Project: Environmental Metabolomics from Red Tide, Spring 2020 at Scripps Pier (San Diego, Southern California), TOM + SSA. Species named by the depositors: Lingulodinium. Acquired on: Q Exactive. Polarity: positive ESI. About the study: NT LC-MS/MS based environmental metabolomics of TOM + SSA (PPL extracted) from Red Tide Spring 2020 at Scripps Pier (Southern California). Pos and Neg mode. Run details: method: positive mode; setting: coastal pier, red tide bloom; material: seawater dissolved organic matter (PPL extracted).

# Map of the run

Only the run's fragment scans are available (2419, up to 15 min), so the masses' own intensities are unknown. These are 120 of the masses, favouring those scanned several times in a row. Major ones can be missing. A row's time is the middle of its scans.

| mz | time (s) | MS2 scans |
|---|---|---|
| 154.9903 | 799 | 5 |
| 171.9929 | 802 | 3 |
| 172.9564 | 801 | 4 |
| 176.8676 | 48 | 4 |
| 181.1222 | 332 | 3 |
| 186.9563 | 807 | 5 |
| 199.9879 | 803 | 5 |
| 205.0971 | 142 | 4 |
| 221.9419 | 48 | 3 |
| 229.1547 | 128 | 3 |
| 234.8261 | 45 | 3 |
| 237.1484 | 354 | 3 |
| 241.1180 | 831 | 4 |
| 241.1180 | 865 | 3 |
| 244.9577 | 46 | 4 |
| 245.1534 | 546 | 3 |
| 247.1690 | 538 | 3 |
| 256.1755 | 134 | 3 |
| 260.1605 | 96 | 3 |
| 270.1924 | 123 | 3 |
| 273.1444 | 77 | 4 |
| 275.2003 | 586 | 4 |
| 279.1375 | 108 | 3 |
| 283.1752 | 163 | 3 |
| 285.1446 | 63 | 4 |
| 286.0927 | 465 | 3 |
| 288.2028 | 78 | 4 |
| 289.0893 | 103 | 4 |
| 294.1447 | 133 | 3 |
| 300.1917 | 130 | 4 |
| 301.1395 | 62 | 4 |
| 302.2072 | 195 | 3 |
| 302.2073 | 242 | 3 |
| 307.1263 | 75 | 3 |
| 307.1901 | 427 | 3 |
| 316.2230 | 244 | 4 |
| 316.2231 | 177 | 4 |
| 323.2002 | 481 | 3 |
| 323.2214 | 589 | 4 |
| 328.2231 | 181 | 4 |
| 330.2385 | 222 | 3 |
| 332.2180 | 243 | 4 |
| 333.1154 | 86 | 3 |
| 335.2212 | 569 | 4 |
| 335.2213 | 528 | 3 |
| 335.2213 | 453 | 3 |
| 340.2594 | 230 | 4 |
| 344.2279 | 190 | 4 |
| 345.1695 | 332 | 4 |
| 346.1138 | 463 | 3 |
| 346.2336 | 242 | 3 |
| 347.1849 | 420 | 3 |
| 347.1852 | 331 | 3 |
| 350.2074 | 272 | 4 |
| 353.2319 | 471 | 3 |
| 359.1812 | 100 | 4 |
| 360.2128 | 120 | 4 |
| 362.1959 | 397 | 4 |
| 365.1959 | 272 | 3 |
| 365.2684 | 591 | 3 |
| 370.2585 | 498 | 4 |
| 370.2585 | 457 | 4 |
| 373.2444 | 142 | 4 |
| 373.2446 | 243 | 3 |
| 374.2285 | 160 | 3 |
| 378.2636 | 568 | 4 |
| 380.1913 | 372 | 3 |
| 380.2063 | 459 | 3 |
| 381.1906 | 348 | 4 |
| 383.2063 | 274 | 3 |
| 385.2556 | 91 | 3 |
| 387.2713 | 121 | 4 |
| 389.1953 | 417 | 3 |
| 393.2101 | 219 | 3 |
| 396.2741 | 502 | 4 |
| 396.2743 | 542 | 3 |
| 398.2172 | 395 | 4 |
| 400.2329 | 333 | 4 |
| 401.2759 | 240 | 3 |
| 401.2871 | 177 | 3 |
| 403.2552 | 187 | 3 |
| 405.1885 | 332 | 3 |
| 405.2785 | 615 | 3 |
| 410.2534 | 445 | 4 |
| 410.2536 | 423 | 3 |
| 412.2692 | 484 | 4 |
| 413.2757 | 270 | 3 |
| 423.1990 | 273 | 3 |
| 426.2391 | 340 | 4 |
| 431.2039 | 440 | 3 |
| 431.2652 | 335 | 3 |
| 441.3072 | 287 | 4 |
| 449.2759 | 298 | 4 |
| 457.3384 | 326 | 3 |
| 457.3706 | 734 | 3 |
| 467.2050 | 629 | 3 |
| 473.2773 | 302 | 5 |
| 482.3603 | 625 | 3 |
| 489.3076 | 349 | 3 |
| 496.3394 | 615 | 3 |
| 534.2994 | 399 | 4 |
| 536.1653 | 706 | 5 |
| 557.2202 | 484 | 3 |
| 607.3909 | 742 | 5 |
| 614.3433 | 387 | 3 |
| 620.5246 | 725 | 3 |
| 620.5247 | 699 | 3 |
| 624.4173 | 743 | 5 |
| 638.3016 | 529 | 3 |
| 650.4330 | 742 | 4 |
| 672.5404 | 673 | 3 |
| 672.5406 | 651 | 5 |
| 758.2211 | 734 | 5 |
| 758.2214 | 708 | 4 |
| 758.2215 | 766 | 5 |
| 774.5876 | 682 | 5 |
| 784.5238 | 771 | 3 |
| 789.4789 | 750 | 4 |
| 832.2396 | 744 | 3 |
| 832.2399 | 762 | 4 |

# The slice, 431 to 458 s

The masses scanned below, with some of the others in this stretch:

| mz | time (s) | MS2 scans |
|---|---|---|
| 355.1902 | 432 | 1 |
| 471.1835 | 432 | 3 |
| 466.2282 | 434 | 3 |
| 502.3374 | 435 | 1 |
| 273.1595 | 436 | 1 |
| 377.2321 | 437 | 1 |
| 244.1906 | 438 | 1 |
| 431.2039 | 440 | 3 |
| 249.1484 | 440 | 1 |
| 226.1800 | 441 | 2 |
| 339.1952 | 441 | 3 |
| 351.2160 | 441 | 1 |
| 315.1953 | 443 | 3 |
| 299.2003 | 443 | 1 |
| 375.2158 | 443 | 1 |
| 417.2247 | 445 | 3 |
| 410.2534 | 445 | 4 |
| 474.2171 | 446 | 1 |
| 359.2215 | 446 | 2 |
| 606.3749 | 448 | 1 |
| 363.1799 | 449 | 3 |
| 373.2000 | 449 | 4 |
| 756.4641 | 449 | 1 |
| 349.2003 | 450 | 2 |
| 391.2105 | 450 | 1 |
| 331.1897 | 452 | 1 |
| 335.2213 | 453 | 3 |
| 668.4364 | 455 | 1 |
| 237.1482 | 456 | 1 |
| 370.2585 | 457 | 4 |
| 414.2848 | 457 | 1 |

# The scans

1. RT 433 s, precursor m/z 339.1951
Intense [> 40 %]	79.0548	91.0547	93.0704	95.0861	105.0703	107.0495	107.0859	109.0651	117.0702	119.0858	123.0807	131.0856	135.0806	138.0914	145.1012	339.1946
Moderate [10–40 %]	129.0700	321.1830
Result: Ion formula C22H27O3+; adduct and structure open.
Peaks: m/z 339.1946 C22H27O3+ (precursor); m/z 145.1012 C11H13+; m/z 135.0806 C9H11O+; m/z 131.0856 C10H11+; m/z 129.0700 C10H9+; m/z 123.0807 C8H11O+; m/z 119.0858 C9H11+; m/z 117.0702 C9H9+; m/z 109.0651 C7H9O+; m/z 107.0859 C8H11+; m/z 107.0495 C7H7O+; m/z 105.0703 C8H9+; m/z 95.0861 C7H11+; m/z 93.0704 C7H9+; m/z 91.0547 C7H7+; m/z 79.0548 C6H7+

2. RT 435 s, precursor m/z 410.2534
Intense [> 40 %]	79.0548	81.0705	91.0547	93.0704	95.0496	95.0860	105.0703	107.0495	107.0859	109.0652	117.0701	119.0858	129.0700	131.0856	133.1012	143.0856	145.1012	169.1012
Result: C22H36NO6+; most likely C22H32O6 as [M+NH4]+. No structure assigned.
Peaks: m/z 169.1012 C13H13+; m/z 145.1012 C11H13+; m/z 143.0856 C11H11+; m/z 133.1012 C10H13+; m/z 131.0856 C10H11+; m/z 129.0700 C10H9+; m/z 119.0858 C9H11+; m/z 117.0701 C9H9+; m/z 109.0652 C7H9O+; m/z 107.0859 C8H11+; m/z 107.0495 C7H7O+; m/z 105.0703 C8H9+; m/z 95.0860 C7H11+; m/z 95.0496 C6H7O+; m/z 93.0704 C7H9+; m/z 91.0547 C7H7+; m/z 81.0705 C6H9+; m/z 79.0548 C6H7+
Candidates for C22H32O6 [M+NH4]+, with the chance of each: 10-hydroperoxy-h4-neuroprostane, CCC=CCC1C2CC(OO2)C1C=CC(CC=CCC=CCCC(=O)O)OO: 9%; 11-Hydroperoxy-H4-neuroprostane, CCC=CCC=CCC=CCC(C=CC1C2CC(OO2)C1CCC(=O)O)OO: 9%; CCC=CCC=CCC(C=CC1C2CC(OO2)C1CC=CCCC(=O)O)OO: 4%; CCC=CCC=CCC=CC=CC1CC(C(CC=CCCC(=O)O)OO)OO1: 3%; other: 75%

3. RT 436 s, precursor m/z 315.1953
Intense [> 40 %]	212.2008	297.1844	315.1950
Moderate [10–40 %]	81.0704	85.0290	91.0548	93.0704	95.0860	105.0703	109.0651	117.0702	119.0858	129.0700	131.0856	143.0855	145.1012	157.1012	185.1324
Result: Ion formula C20H27O3+; adduct and structure open.
Peaks: m/z 315.1950 C20H27O3+ (precursor); m/z 297.1844 C20H25O2+; m/z 185.1324 C14H17+; m/z 157.1012 C12H13+; m/z 145.1012 C11H13+; m/z 143.0855 C11H11+; m/z 131.0856 C10H11+; m/z 129.0700 C10H9+; m/z 119.0858 C9H11+; m/z 117.0702 C9H9+; m/z 109.0651 C7H9O+; m/z 105.0703 C8H9+; m/z 95.0860 C7H11+; m/z 93.0704 C7H9+; m/z 91.0548 C7H7+; m/z 85.0290 C4H5O2+; m/z 81.0704 C6H9+

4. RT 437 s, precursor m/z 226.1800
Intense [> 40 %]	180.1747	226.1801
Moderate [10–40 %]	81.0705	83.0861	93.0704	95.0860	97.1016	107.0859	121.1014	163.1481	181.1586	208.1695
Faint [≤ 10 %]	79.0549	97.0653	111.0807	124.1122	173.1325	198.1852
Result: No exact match. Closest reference: Brassylic acid, O=C(O)CCCCCCCCCCCC(=O)O ([M+H-H2O]+ 227.1642), shifted by -0.9840 (+HN -O). That gives C13H24NO2+. Probably O replaced by NH (such as acid to amide); the site is not known. The link is tentative.
Peaks: m/z 226.1801 C13H24NO2+ (precursor); m/z 208.1695 C13H22NO+; m/z 181.1586 C12H21O+; m/z 180.1747 C12H22N+; m/z 173.1325 C13H17+; m/z 163.1481 C12H19+; m/z 124.1122 C8H14N+; m/z 121.1014 C9H13+; m/z 111.0807 C7H11O+; m/z 107.0859 C8H11+; m/z 97.1016 C7H13+; m/z 97.0653 C6H9O+; m/z 95.0860 C7H11+; m/z 93.0704 C7H9+; m/z 83.0861 C6H11+; m/z 81.0705 C6H9+; m/z 79.0549 C6H7+

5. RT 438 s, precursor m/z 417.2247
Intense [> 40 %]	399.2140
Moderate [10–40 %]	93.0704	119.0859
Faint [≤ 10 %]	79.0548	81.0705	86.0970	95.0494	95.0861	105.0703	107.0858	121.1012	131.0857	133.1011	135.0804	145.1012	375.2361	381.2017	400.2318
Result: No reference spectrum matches. Ranked ion formulas (unconfirmed): C17H38O9P+, score 0.53; C22H34NaO6+, score 0.34. The first would be C17H37O9P as [M+H]+. If C17H38O9P+: peaks explained: 399.2140 C17H36O8P+, 145.1012 C11H13+, 135.0804 C9H11O+, 133.1011 C10H13+, 131.0857 C10H11+, 121.1012 C9H13+, 119.0859 C9H11+, 107.0858 C8H11+, 105.0703 C8H9+, 95.0861 C7H11+, 95.0494 C6H7O+, 93.0704 C7H9+, 81.0705 C6H9+, 79.0548 C6H7+. Precursor loses H2O to 399.2140.

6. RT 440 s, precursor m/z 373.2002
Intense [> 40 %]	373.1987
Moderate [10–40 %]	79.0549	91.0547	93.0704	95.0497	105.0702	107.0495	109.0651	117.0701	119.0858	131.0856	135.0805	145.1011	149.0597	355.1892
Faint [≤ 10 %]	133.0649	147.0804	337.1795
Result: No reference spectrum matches. No confident formula. Precursor loses H2O to 355.1892, 2 H2O to 337.1795. By mass alone: 145.1011 C11H13+, 135.0805 C9H11O+, 131.0856 C10H11+, 119.0858 C9H11+, 117.0701 C9H9+, 109.0651 C7H9O+, 107.0495 C7H7O+, 105.0702 C8H9+, 95.0497 C6H7O+, 93.0704 C7H9+, 91.0547 C7H7+. Possible markers: 91.0547 (benzyl or tropylium).

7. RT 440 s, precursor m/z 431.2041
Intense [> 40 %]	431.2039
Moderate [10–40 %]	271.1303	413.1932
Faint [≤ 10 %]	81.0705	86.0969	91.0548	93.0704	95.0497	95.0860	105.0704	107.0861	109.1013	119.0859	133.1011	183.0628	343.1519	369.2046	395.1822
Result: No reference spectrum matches. No confident formula. Precursor loses H2O to 413.1932. By mass alone: 133.1011 C10H13+, 119.0859 C9H11+, 109.1013 C8H13+, 107.0861 C8H11+, 105.0704 C8H9+, 95.0860 C7H11+, 95.0497 C6H7O+, 93.0704 C7H9+, 91.0548 C7H7+, 86.0969 C5H12N+.

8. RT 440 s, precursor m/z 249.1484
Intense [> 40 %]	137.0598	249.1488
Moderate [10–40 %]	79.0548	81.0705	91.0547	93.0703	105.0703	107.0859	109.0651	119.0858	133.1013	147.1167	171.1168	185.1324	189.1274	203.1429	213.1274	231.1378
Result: Ion formula C15H21O3+; adduct and structure open.
Peaks: m/z 249.1488 C15H21O3+ (precursor); m/z 231.1378 C15H19O2+; m/z 213.1274 C15H17O+; m/z 203.1429 C14H19O+; m/z 189.1274 C13H17O+; m/z 185.1324 C14H17+; m/z 171.1168 C13H15+; m/z 147.1167 C11H15+; m/z 137.0598 C8H9O2+; m/z 133.1013 C10H13+; m/z 119.0858 C9H11+; m/z 109.0651 C7H9O+; m/z 107.0859 C8H11+; m/z 105.0703 C8H9+; m/z 93.0703 C7H9+; m/z 91.0547 C7H7+; m/z 81.0705 C6H9+; m/z 79.0548 C6H7+

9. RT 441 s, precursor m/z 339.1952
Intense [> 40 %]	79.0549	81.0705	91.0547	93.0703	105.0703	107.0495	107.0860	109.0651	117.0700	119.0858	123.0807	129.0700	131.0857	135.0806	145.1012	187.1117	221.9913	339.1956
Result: Ion formula C22H27O3+; adduct and structure open.
Peaks: m/z 339.1956 C22H27O3+ (precursor); m/z 187.1117 C13H15O+; m/z 145.1012 C11H13+; m/z 135.0806 C9H11O+; m/z 131.0857 C10H11+; m/z 129.0700 C10H9+; m/z 123.0807 C8H11O+; m/z 119.0858 C9H11+; m/z 117.0700 C9H9+; m/z 109.0651 C7H9O+; m/z 107.0860 C8H11+; m/z 107.0495 C7H7O+; m/z 105.0703 C8H9+; m/z 93.0703 C7H9+; m/z 91.0547 C7H7+; m/z 81.0705 C6H9+; m/z 79.0549 C6H7+

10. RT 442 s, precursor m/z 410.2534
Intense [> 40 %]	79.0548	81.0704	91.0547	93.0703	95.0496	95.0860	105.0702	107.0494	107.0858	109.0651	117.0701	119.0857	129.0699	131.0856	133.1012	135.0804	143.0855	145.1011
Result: C22H36NO6+; most likely C22H32O6 as [M+NH4]+. No structure assigned.
Peaks: m/z 145.1011 C11H13+; m/z 143.0855 C11H11+; m/z 135.0804 C9H11O+; m/z 133.1012 C10H13+; m/z 131.0856 C10H11+; m/z 129.0699 C10H9+; m/z 119.0857 C9H11+; m/z 117.0701 C9H9+; m/z 109.0651 C7H9O+; m/z 107.0858 C8H11+; m/z 107.0494 C7H7O+; m/z 105.0702 C8H9+; m/z 95.0860 C7H11+; m/z 95.0496 C6H7O+; m/z 93.0703 C7H9+; m/z 91.0547 C7H7+; m/z 81.0704 C6H9+; m/z 79.0548 C6H7+
Candidates for C22H32O6 [M+NH4]+, with the chance of each: 10-hydroperoxy-h4-neuroprostane, CCC=CCC1C2CC(OO2)C1C=CC(CC=CCC=CCCC(=O)O)OO: 9%; 11-Hydroperoxy-H4-neuroprostane, CCC=CCC=CCC=CCC(C=CC1C2CC(OO2)C1CCC(=O)O)OO: 9%; CCC=CCC=CCC(C=CC1C2CC(OO2)C1CC=CCCC(=O)O)OO: 4%; CCC=CCC=CCC=CC=CC1CC(C(CC=CCCC(=O)O)OO)OO1: 3%; other: 75%

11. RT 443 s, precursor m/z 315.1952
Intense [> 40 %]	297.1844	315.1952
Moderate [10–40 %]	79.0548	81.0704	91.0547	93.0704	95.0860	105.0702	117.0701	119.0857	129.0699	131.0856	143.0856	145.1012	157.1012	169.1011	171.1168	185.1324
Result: Ion formula C20H27O3+; adduct and structure open.
Peaks: m/z 315.1952 C20H27O3+ (precursor); m/z 297.1844 C20H25O2+; m/z 185.1324 C14H17+; m/z 171.1168 C13H15+; m/z 169.1011 C13H13+; m/z 157.1012 C12H13+; m/z 145.1012 C11H13+; m/z 143.0856 C11H11+; m/z 131.0856 C10H11+; m/z 129.0699 C10H9+; m/z 119.0857 C9H11+; m/z 117.0701 C9H9+; m/z 105.0702 C8H9+; m/z 95.0860 C7H11+; m/z 93.0704 C7H9+; m/z 91.0547 C7H7+; m/z 81.0704 C6H9+; m/z 79.0548 C6H7+

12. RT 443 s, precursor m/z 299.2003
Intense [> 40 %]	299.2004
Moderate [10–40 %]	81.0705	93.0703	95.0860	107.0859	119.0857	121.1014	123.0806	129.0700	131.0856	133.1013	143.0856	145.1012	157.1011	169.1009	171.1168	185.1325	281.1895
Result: Ion formula C20H27O2+; adduct and structure open.
Peaks: m/z 299.2004 C20H27O2+ (precursor); m/z 281.1895 C20H25O+; m/z 185.1325 C14H17+; m/z 171.1168 C13H15+; m/z 169.1009 C13H13+; m/z 157.1011 C12H13+; m/z 145.1012 C11H13+; m/z 143.0856 C11H11+; m/z 133.1013 C10H13+; m/z 131.0856 C10H11+; m/z 129.0700 C10H9+; m/z 123.0806 C8H11O+; m/z 121.1014 C9H13+; m/z 119.0857 C9H11+; m/z 107.0859 C8H11+; m/z 95.0860 C7H11+; m/z 93.0703 C7H9+; m/z 81.0705 C6H9+

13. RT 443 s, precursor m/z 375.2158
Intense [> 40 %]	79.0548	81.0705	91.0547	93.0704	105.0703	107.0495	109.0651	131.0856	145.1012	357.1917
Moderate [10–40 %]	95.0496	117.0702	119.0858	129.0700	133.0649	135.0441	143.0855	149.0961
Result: Ion formula C22H31O5+; adduct and structure open.
Peaks: m/z 149.0961 C10H13O+; m/z 145.1012 C11H13+; m/z 143.0855 C11H11+; m/z 135.0441 C8H7O2+; m/z 133.0649 C9H9O+; m/z 131.0856 C10H11+; m/z 129.0700 C10H9+; m/z 119.0858 C9H11+; m/z 117.0702 C9H9+; m/z 109.0651 C7H9O+; m/z 107.0495 C7H7O+; m/z 105.0703 C8H9+; m/z 95.0496 C6H7O+; m/z 93.0704 C7H9+; m/z 91.0547 C7H7+; m/z 81.0705 C6H9+; m/z 79.0548 C6H7+

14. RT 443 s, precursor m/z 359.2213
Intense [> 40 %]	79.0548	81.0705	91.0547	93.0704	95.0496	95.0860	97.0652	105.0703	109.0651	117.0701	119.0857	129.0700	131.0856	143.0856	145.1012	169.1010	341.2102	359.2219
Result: C22H31O4+; most likely C22H30O4 as [M+H]+. No structure assigned.
Peaks: m/z 359.2219 C22H31O4+ (precursor); m/z 169.1010 C13H13+; m/z 145.1012 C11H13+; m/z 143.0856 C11H11+; m/z 131.0856 C10H11+; m/z 129.0700 C10H9+; m/z 119.0857 C9H11+; m/z 117.0701 C9H9+; m/z 109.0651 C7H9O+; m/z 105.0703 C8H9+; m/z 97.0652 C6H9O+; m/z 95.0860 C7H11+; m/z 95.0496 C6H7O+; m/z 93.0704 C7H9+; m/z 91.0547 C7H7+; m/z 81.0705 C6H9+; m/z 79.0548 C6H7+
Candidates for C22H30O4 [M+H]+, with the chance of each: Canrenoic acid, CC12CCC(=O)C=C1C=CC1C2CCC2(C)C1CCC2(O)CCC(=O)O: 24%; 13-epi-13-J4-NeuroP, CCC1C(=O)C=CC1C=CC(O)CC=CCC=CCC=CCCC(=O)O: 4%; other: 72%

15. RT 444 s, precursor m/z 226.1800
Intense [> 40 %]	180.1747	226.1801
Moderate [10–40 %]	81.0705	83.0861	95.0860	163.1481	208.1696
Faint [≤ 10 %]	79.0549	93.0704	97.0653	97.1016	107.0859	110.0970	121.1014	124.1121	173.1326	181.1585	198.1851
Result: Level 3: related to the [M+H-H2O]+ ion of Brassylic acid, O=C(O)CCCCCCCCCCCC(=O)O, with +HN -O (-0.9840 Da). Ion formula C13H24NO2+. The scaffold is a hypothesis.
Peaks: m/z 226.1801 C13H24NO2+ (precursor); m/z 208.1696 C13H22NO+; m/z 181.1585 C12H21O+; m/z 180.1747 C12H22N+; m/z 173.1326 C13H17+; m/z 163.1481 C12H19+; m/z 124.1121 C8H14N+; m/z 121.1014 C9H13+; m/z 110.0970 C7H12N+; m/z 107.0859 C8H11+; m/z 97.1016 C7H13+; m/z 97.0653 C6H9O+; m/z 95.0860 C7H11+; m/z 93.0704 C7H9+; m/z 83.0861 C6H11+; m/z 81.0705 C6H9+; m/z 79.0549 C6H7+

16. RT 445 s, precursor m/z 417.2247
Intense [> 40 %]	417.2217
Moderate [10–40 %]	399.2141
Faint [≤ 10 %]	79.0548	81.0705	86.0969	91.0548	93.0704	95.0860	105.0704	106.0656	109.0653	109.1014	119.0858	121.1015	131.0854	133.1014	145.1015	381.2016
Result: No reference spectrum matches. Ranked ion formulas (unconfirmed): C22H34NaO6+, score 0.41. Precursor loses H2O to 399.2141. By mass alone: 145.1015 C11H13+, 133.1014 C10H13+, 131.0854 C10H11+, 121.1015 C9H13+, 119.0858 C9H11+, 109.1014 C8H13+, 109.0653 C7H9O+, 106.0656 C7H8N+, 105.0704 C8H9+, 95.0860 C7H11+, 93.0704 C7H9+, 91.0548 C7H7+, 86.0969 C5H12N+, 79.0548 C6H7+.

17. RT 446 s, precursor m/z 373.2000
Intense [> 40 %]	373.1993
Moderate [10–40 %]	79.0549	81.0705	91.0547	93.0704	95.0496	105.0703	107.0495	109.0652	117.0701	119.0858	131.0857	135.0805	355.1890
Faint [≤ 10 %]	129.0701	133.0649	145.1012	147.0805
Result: Ion formula C22H29O5+; adduct and structure open.
Peaks: m/z 373.1993 C22H29O5+ (precursor); m/z 147.0805 C10H11O+; m/z 145.1012 C11H13+; m/z 135.0805 C9H11O+; m/z 133.0649 C9H9O+; m/z 131.0857 C10H11+; m/z 129.0701 C10H9+; m/z 119.0858 C9H11+; m/z 117.0701 C9H9+; m/z 109.0652 C7H9O+; m/z 107.0495 C7H7O+; m/z 105.0703 C8H9+; m/z 95.0496 C6H7O+; m/z 93.0704 C7H9+; m/z 91.0547 C7H7+; m/z 81.0705 C6H9+; m/z 79.0549 C6H7+

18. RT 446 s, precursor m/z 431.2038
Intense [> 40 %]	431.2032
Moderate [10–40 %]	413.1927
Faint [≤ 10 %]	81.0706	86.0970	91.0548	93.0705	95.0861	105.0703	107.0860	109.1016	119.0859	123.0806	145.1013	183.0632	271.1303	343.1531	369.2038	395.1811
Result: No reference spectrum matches. No confident formula. By mass alone: 145.1013 C11H13+, 123.0806 C8H11O+, 119.0859 C9H11+, 109.1016 C8H13+, 107.0860 C8H11+, 105.0703 C8H9+, 95.0861 C7H11+, 93.0705 C7H9+, 91.0548 C7H7+, 86.0970 C5H12N+. Possible markers: 86.0970 (leucine or isoleucine immonium).

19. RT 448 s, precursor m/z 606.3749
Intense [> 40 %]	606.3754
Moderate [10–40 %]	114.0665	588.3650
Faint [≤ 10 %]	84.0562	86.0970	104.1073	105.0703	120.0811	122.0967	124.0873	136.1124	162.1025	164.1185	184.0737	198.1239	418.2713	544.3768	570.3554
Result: Best ion formula, uncertain: C32H52N3O8+.
Peaks: m/z 606.3754 C32H52N3O8+ (precursor); m/z 588.3650 C32H50N3O7+; m/z 570.3554 C32H48N3O6+; m/z 544.3768 C31H50N3O5+; m/z 418.2713 C23H36N3O4+; m/z 198.1239 C9H16N3O2+; m/z 164.1185 C9H14N3+; m/z 162.1025 C9H12N3+; m/z 136.1124 C9H14N+; m/z 124.0873 C6H10N3+; m/z 122.0967 C8H12N+; m/z 120.0811 C8H10N+; m/z 114.0665 C4H8N3O+; m/z 105.0703 C8H9+; m/z 104.1073 C5H14NO+; m/z 86.0970 C5H12N+; m/z 84.0562 C3H6N3+

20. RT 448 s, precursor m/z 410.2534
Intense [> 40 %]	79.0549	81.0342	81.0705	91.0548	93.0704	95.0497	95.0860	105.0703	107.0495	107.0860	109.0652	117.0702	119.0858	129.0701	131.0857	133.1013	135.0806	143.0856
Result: C22H36NO6+; most likely C22H32O6 as [M+NH4]+. No structure assigned.
Peaks: m/z 143.0856 C11H11+; m/z 135.0806 C9H11O+; m/z 133.1013 C10H13+; m/z 131.0857 C10H11+; m/z 129.0701 C10H9+; m/z 119.0858 C9H11+; m/z 117.0702 C9H9+; m/z 109.0652 C7H9O+; m/z 107.0860 C8H11+; m/z 107.0495 C7H7O+; m/z 105.0703 C8H9+; m/z 95.0860 C7H11+; m/z 95.0497 C6H7O+; m/z 93.0704 C7H9+; m/z 91.0548 C7H7+; m/z 81.0705 C6H9+; m/z 81.0342 C5H5O+; m/z 79.0549 C6H7+

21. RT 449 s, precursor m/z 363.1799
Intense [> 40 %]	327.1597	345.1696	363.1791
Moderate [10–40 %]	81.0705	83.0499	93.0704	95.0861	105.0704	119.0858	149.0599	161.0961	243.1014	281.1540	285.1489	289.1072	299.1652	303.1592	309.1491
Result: Ion formula C20H27O6+; adduct and structure open.
Peaks: m/z 363.1791 C20H27O6+ (precursor); m/z 345.1696 C20H25O5+; m/z 327.1597 C20H23O4+; m/z 309.1491 C20H21O3+; m/z 303.1592 C18H23O4+; m/z 299.1652 C19H23O3+; m/z 289.1072 C16H17O5+; m/z 285.1489 C18H21O3+; m/z 281.1540 C19H21O2+; m/z 243.1014 C15H15O3+; m/z 161.0961 C11H13O+; m/z 149.0599 C9H9O2+; m/z 119.0858 C9H11+; m/z 105.0704 C8H9+; m/z 95.0861 C7H11+; m/z 93.0704 C7H9+; m/z 83.0499 C5H7O+; m/z 81.0705 C6H9+

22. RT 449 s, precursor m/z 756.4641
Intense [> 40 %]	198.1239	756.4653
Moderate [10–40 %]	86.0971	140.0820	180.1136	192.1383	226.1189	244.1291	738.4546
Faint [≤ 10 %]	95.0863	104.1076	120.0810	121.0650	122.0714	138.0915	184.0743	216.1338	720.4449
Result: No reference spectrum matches. Ranked ion formulas (unconfirmed): C38H66N3O12+, score 0.55. The first would be C38H65N3O12 as [M+H]+. If C38H66N3O12+: fragment formulas: 738.4546 C38H64N3O11+, 244.1291 C10H18N3O4+, 226.1189 C10H16N3O3+, 216.1338 C9H18N3O3+, 198.1239 C9H16N3O2+, 192.1383 C12H18NO+, 180.1136 C9H14N3O+, 140.0820 C6H10N3O+, 138.0915 C8H12NO+, 122.0714 C6H8N3+, 121.0650 C8H9O+, 120.0810 C8H10N+, 104.1076 C5H14NO+, 95.0863 C7H11+, 86.0971 C5H12N+. Precursor loses H2O to 738.4546.

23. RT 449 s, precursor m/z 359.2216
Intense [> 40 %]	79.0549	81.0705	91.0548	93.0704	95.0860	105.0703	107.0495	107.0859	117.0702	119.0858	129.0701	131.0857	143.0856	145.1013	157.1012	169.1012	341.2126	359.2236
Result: C22H31O4+; most likely C22H30O4 as [M+H]+. No structure assigned.
Peaks: m/z 359.2236 C22H31O4+ (precursor); m/z 341.2126 C22H29O3+; m/z 169.1012 C13H13+; m/z 157.1012 C12H13+; m/z 145.1013 C11H13+; m/z 143.0856 C11H11+; m/z 131.0857 C10H11+; m/z 129.0701 C10H9+; m/z 119.0858 C9H11+; m/z 117.0702 C9H9+; m/z 107.0859 C8H11+; m/z 107.0495 C7H7O+; m/z 105.0703 C8H9+; m/z 95.0860 C7H11+; m/z 93.0704 C7H9+; m/z 91.0548 C7H7+; m/z 81.0705 C6H9+; m/z 79.0549 C6H7+
Candidates for C22H30O4 [M+H]+, with the chance of each: Canrenoic acid, CC12CCC(=O)C=C1C=CC1C2CCC2(C)C1CCC2(O)CCC(=O)O: 24%; 13-epi-13-J4-NeuroP, CCC1C(=O)C=CC1C=CC(O)CC=CCC=CCC=CCCC(=O)O: 4%; other: 72%

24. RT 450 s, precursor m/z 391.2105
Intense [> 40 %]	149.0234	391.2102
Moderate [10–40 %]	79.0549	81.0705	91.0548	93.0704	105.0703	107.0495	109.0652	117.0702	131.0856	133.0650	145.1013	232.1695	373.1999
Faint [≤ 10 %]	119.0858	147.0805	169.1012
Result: Best ion formula, uncertain: C22H31O6+.
Peaks: m/z 391.2102 C22H31O6+ (precursor); m/z 169.1012 C13H13+; m/z 149.0234 C8H5O3+; m/z 147.0805 C10H11O+; m/z 145.1013 C11H13+; m/z 133.0650 C9H9O+; m/z 131.0856 C10H11+; m/z 119.0858 C9H11+; m/z 117.0702 C9H9+; m/z 109.0652 C7H9O+; m/z 107.0495 C7H7O+; m/z 105.0703 C8H9+; m/z 93.0704 C7H9+; m/z 91.0548 C7H7+; m/z 81.0705 C6H9+; m/z 79.0549 C6H7+
Candidates for C22H30O6 [M+H]+, with the chance of each: denticulatolide, C=C1C(=O)OC2C=C(C)CCC(OC(C)=O)C3(C)CCC(OO3)C(C)=CCC12: 14%; other: 86%

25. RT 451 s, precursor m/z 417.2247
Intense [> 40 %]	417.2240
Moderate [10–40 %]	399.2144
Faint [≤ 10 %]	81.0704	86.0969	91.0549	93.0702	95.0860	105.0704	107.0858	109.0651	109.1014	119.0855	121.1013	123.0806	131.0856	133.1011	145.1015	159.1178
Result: C22H34NaO6+; most likely C22H34O6 as [M+Na]+. No structure assigned.
Peaks: m/z 417.2240 C22H34NaO6+ (precursor); m/z 399.2144 C22H32NaO5+; m/z 159.1178 C12H15+; m/z 145.1015 C11H13+; m/z 133.1011 C10H13+; m/z 131.0856 C10H11+; m/z 123.0806 C8H11O+; m/z 121.1013 C9H13+; m/z 119.0855 C9H11+; m/z 109.1014 C8H13+; m/z 109.0651 C7H9O+; m/z 107.0858 C8H11+; m/z 105.0704 C8H9+; m/z 95.0860 C7H11+; m/z 93.0702 C7H9+; m/z 91.0549 C7H7+; m/z 81.0704 C6H9+

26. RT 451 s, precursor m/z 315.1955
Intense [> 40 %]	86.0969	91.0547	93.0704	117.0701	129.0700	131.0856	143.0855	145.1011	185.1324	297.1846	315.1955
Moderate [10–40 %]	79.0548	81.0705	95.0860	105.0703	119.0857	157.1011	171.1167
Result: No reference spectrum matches. No confident formula. Precursor loses H2O to 297.1846. By mass alone: 171.1167 C13H15+, 157.1011 C12H13+, 145.1011 C11H13+, 143.0855 C11H11+, 131.0856 C10H11+, 129.0700 C10H9+, 119.0857 C9H11+, 117.0701 C9H9+, 105.0703 C8H9+, 95.0860 C7H11+, 93.0704 C7H9+, 91.0547 C7H7+, 86.0969 C5H12N+, 81.0705 C6H9+, 79.0548 C6H7+. Possible markers: 91.0547 (benzyl or tropylium), 86.0969 (leucine or isoleucine immonium).

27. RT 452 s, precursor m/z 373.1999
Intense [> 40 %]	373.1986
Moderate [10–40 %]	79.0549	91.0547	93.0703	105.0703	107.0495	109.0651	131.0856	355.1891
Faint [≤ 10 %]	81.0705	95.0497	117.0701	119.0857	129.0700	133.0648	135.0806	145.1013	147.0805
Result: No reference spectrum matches. No confident formula. Precursor loses H2O to 355.1891. By mass alone: 145.1013 C11H13+, 135.0806 C9H11O+, 131.0856 C10H11+, 129.0700 C10H9+, 119.0857 C9H11+, 117.0701 C9H9+, 109.0651 C7H9O+, 107.0495 C7H7O+, 105.0703 C8H9+, 95.0497 C6H7O+, 93.0703 C7H9+, 91.0547 C7H7+, 81.0705 C6H9+, 79.0549 C6H7+. Possible markers: 91.0547 (benzyl or tropylium).

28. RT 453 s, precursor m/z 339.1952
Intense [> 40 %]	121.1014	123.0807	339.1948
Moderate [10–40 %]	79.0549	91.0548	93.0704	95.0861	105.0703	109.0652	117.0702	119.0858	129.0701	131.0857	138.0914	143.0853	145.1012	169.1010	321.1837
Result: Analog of Etonogestrel (C#CC1(O)CCC2C3CC=C4CC(=O)CCC4C3C(=C)CC21CC); mass difference +13.9793, +O -H2. So [M+H]+ of C22H26O3. Treat the relationship as a lead only.
Peaks: m/z 339.1948 C22H27O3+ (precursor); m/z 169.1010 C13H13+; m/z 145.1012 C11H13+; m/z 143.0853 C11H11+; m/z 131.0857 C10H11+; m/z 129.0701 C10H9+; m/z 123.0807 C8H11O+; m/z 121.1014 C9H13+; m/z 119.0858 C9H11+; m/z 117.0702 C9H9+; m/z 109.0652 C7H9O+; m/z 105.0703 C8H9+; m/z 95.0861 C7H11+; m/z 93.0704 C7H9+; m/z 91.0548 C7H7+; m/z 79.0549 C6H7+

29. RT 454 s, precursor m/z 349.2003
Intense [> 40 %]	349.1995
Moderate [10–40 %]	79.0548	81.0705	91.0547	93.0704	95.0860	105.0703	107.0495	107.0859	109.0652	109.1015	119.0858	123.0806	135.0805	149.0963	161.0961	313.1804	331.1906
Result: Ion formula C20H29O5+; adduct and structure open.
Peaks: m/z 349.1995 C20H29O5+ (precursor); m/z 331.1906 C20H27O4+; m/z 313.1804 C20H25O3+; m/z 161.0961 C11H13O+; m/z 149.0963 C10H13O+; m/z 135.0805 C9H11O+; m/z 123.0806 C8H11O+; m/z 119.0858 C9H11+; m/z 109.1015 C8H13+; m/z 109.0652 C7H9O+; m/z 107.0859 C8H11+; m/z 107.0495 C7H7O+; m/z 105.0703 C8H9+; m/z 95.0860 C7H11+; m/z 93.0704 C7H9+; m/z 91.0547 C7H7+; m/z 81.0705 C6H9+; m/z 79.0548 C6H7+

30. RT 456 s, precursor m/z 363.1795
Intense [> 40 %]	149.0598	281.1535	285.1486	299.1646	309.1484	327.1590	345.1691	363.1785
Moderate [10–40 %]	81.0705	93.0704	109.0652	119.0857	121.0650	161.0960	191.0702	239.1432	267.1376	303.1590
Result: Ion formula C20H27O6+; adduct and structure open.
Peaks: m/z 363.1785 C20H27O6+ (precursor); m/z 345.1691 C20H25O5+; m/z 327.1590 C20H23O4+; m/z 309.1484 C20H21O3+; m/z 303.1590 C18H23O4+; m/z 299.1646 C19H23O3+; m/z 285.1486 C18H21O3+; m/z 281.1535 C19H21O2+; m/z 267.1376 C18H19O2+; m/z 239.1432 C17H19O+; m/z 191.0702 C11H11O3+; m/z 161.0960 C11H13O+; m/z 149.0598 C9H9O2+; m/z 121.0650 C8H9O+; m/z 119.0857 C9H11+; m/z 109.0652 C7H9O+; m/z 93.0704 C7H9+; m/z 81.0705 C6H9+

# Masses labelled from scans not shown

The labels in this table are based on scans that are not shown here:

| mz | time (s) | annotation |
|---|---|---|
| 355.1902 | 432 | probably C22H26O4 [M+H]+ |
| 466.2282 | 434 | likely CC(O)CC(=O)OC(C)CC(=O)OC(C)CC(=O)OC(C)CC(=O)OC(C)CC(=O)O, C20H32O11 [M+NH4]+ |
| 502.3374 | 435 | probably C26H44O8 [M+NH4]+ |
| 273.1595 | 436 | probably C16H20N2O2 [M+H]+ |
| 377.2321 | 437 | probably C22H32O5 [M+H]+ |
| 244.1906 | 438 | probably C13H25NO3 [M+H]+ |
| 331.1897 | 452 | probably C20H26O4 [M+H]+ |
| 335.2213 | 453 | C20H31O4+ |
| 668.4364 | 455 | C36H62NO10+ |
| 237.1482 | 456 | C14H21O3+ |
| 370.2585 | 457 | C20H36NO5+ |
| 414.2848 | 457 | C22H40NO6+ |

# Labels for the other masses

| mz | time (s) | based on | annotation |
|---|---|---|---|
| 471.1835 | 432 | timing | probably [M+Na]+ of the molecule that gives 466.2282 (C20H32O11) |
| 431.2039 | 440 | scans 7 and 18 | unassigned |
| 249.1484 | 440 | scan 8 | C15H21O3+ |
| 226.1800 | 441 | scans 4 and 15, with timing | probably [M+H-H2O]+ of the molecule that gives 244.1906 (C13H25NO3) |
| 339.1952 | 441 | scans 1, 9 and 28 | probably C22H26O3 [M+H]+ |
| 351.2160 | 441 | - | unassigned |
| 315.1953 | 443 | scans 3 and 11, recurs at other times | C20H27O3+ (perhaps background, or a peak's tail) |
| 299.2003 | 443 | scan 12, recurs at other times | C20H27O2+ (perhaps background, or a peak's tail) |
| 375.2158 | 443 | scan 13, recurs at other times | C22H31O5+ (perhaps background, or a peak's tail) |
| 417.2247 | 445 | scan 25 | probably C22H34O6 [M+Na]+ |
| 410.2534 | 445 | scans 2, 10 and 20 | probably C22H32O6 [M+NH4]+ |
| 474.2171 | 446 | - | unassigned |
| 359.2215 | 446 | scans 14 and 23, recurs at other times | probably C22H30O4 [M+H]+ (perhaps background, or a peak's tail) |
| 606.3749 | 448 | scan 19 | tentatively C32H52N3O8+ |
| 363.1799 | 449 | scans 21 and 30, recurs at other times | C20H27O6+ (perhaps background, or a peak's tail) |
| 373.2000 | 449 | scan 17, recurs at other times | C22H29O5+ (perhaps background, or a peak's tail) |
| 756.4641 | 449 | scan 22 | unassigned |
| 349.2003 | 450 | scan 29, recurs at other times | C20H29O5+ (perhaps background, or a peak's tail) |
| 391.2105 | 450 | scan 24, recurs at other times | tentatively C22H31O6+ (perhaps background, or a peak's tail) |

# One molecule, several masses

- At 434 s, 2 masses probably come from one molecule, likely CC(O)CC(=O)OC(C)CC(=O)OC(C)CC(=O)OC(C)CC(=O)OC(C)CC(=O)O (C20H32O11): 466.2282 [M+NH4]+ and 471.1835 [M+Na]+.
- At 438 s, 2 masses probably come from one molecule, C13H25NO3: 244.1906 [M+H]+ and 226.1800 [M+H-H2O]+.